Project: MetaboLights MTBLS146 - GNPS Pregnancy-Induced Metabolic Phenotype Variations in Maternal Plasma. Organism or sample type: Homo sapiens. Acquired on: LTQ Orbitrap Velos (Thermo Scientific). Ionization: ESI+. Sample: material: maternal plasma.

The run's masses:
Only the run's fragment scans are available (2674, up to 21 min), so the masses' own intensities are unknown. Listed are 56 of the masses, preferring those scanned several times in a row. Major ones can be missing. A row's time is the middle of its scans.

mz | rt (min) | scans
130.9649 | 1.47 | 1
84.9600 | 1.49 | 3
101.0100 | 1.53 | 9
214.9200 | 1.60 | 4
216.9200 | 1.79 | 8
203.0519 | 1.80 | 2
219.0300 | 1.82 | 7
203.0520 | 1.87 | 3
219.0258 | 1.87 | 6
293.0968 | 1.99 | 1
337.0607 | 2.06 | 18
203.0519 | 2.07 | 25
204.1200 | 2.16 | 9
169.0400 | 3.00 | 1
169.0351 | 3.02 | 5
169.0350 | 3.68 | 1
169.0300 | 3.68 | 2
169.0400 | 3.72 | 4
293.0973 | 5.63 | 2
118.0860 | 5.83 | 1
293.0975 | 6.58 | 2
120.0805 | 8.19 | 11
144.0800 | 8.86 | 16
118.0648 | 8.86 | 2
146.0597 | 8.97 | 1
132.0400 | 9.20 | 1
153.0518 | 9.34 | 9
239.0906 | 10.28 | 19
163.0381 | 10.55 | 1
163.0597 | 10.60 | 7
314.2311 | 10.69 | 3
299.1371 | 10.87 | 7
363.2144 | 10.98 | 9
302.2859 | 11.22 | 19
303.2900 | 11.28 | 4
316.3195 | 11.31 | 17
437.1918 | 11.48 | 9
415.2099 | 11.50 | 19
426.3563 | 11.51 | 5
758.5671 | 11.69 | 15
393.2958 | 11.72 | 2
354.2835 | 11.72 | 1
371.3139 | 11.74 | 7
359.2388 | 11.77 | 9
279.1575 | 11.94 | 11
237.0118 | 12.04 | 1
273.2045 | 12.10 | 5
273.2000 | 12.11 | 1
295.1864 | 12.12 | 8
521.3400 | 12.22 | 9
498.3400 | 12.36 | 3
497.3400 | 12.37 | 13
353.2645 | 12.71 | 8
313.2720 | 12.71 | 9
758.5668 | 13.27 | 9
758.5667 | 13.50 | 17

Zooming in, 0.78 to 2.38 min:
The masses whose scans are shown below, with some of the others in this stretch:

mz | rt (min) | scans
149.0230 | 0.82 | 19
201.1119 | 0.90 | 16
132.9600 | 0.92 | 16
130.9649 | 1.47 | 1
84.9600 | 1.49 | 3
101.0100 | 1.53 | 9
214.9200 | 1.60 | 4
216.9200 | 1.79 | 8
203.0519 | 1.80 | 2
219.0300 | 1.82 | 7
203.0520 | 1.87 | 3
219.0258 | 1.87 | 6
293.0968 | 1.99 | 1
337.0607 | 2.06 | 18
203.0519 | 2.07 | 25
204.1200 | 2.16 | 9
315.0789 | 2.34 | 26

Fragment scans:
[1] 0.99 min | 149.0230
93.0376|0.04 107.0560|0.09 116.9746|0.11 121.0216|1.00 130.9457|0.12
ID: Tentative composition C8H5O3+. A better scan would help confirm this. Much of the strong signal is not assigned to this ion.

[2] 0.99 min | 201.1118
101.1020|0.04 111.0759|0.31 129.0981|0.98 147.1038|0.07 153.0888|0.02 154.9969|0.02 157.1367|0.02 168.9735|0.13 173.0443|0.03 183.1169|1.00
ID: Tentative composition C10H17O4+. A better scan would help confirm this. Much of the strong signal is not assigned to this ion.

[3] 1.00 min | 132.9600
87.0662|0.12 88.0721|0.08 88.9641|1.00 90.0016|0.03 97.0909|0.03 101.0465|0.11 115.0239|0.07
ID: Likely inorganic or metal-containing ion. A better scan would help confirm this.

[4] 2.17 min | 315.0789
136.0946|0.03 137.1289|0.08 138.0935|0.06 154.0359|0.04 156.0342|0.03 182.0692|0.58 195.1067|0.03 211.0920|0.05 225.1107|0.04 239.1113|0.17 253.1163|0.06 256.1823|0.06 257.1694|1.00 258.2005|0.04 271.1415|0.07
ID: Tentative composition C10H16N2NaO8+. A better scan would help confirm this. Much of the strong signal is not assigned to this ion.

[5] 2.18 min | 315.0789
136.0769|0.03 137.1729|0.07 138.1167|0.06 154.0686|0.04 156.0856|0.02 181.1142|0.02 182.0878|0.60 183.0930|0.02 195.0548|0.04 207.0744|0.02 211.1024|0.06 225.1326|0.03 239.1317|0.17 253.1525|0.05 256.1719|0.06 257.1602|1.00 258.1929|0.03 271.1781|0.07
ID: Tentative composition C10H16N2NaO8+. A better scan would help confirm this. Much of the strong signal is not assigned to this ion.

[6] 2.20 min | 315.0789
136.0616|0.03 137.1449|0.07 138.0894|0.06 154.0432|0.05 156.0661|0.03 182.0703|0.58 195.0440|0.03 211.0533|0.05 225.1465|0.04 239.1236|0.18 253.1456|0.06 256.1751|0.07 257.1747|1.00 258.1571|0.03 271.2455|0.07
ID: Tentative composition C10H16N2NaO8+. A better scan would help confirm this. Much of the strong signal is not assigned to this ion.

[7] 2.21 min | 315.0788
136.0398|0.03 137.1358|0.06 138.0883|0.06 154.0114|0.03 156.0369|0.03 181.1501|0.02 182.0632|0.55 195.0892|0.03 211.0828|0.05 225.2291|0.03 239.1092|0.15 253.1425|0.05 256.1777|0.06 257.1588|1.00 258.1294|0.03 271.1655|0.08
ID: Tentative composition C10H16N2NaO8+. A better scan would help confirm this. Much of the strong signal is not assigned to this ion.

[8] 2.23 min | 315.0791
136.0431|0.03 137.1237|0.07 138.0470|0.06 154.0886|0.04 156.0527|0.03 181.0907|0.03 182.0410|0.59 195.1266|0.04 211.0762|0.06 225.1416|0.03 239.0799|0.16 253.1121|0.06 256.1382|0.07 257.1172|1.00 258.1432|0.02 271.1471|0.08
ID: Tentative composition C10H16N2NaO8+. A better scan would help confirm this. Much of the strong signal is not assigned to this ion.

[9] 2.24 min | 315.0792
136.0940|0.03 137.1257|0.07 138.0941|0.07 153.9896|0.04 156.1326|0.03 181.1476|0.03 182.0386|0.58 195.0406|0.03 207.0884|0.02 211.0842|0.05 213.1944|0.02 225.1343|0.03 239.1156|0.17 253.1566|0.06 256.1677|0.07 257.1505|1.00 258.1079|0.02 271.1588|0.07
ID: Tentative composition C10H16N2NaO8+. A better scan would help confirm this. Much of the strong signal is not assigned to this ion.

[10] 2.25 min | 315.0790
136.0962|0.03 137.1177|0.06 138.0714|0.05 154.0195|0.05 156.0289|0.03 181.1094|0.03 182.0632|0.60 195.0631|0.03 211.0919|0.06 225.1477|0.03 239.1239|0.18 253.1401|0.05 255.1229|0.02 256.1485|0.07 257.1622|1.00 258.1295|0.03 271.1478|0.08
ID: Tentative composition C10H16N2NaO8+. A better scan would help confirm this. Much of the strong signal is not assigned to this ion.

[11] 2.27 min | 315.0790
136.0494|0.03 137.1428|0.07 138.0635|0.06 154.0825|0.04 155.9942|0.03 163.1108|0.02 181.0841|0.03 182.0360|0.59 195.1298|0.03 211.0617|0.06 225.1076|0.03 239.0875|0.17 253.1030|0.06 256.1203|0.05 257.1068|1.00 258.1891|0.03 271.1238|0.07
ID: Tentative composition C10H16N2NaO8+. A better scan would help confirm this. Much of the strong signal is not assigned to this ion.

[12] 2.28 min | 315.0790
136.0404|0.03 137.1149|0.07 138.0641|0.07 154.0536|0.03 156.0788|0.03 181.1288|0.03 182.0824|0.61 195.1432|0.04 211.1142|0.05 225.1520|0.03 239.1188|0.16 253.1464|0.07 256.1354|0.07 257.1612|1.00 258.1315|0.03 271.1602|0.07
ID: Composition C10H16N2NaO8+; not identified further. A better scan would help confirm this. Much of the strong signal is not assigned to this ion.

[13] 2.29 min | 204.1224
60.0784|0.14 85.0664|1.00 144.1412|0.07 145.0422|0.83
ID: Composition C9H18NO4+; not identified further. A better scan would help confirm this.
Annotated peaks:
85.0664 = C5H9O+

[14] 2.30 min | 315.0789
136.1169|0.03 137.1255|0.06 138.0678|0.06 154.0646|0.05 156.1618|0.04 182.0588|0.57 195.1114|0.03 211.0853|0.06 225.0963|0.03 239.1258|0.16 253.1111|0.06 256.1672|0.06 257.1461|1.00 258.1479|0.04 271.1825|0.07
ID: Tentative composition C10H16N2NaO8+. A better scan would help confirm this. Much of the strong signal is not assigned to this ion.

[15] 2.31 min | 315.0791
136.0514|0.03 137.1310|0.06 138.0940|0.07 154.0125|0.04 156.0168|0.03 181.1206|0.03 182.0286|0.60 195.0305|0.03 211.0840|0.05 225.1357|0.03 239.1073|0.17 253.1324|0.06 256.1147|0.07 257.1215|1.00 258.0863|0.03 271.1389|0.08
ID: Composition C10H16N2NaO8+; not identified further. A better scan would help confirm this. Much of the strong signal is not assigned to this ion.

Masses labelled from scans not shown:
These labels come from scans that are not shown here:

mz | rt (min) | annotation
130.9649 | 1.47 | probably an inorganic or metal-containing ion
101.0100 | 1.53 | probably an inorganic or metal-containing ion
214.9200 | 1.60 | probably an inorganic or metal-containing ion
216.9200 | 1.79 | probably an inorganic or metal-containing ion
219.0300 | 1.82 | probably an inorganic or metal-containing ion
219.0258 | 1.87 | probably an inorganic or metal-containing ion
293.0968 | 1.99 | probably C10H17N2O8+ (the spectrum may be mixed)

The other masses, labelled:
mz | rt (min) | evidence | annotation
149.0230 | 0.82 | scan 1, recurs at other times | tentatively C8H5O3+ (the spectrum may be mixed) (perhaps background, or a peak's tail)
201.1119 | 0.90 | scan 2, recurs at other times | tentatively C10H17O4+ (the spectrum may be mixed) (perhaps background, or a peak's tail)
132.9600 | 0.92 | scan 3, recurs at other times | probably an inorganic or metal-containing ion (perhaps background, or a peak's tail)
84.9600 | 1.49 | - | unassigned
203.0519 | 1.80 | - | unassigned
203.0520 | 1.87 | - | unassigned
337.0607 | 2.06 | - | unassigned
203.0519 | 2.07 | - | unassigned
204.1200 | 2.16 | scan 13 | probably C9H18NO4+
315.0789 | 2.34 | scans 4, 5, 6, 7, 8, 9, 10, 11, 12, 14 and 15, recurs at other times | tentatively C10H16N2NaO8+ (the spectrum may be mixed) (perhaps background, or a peak's tail)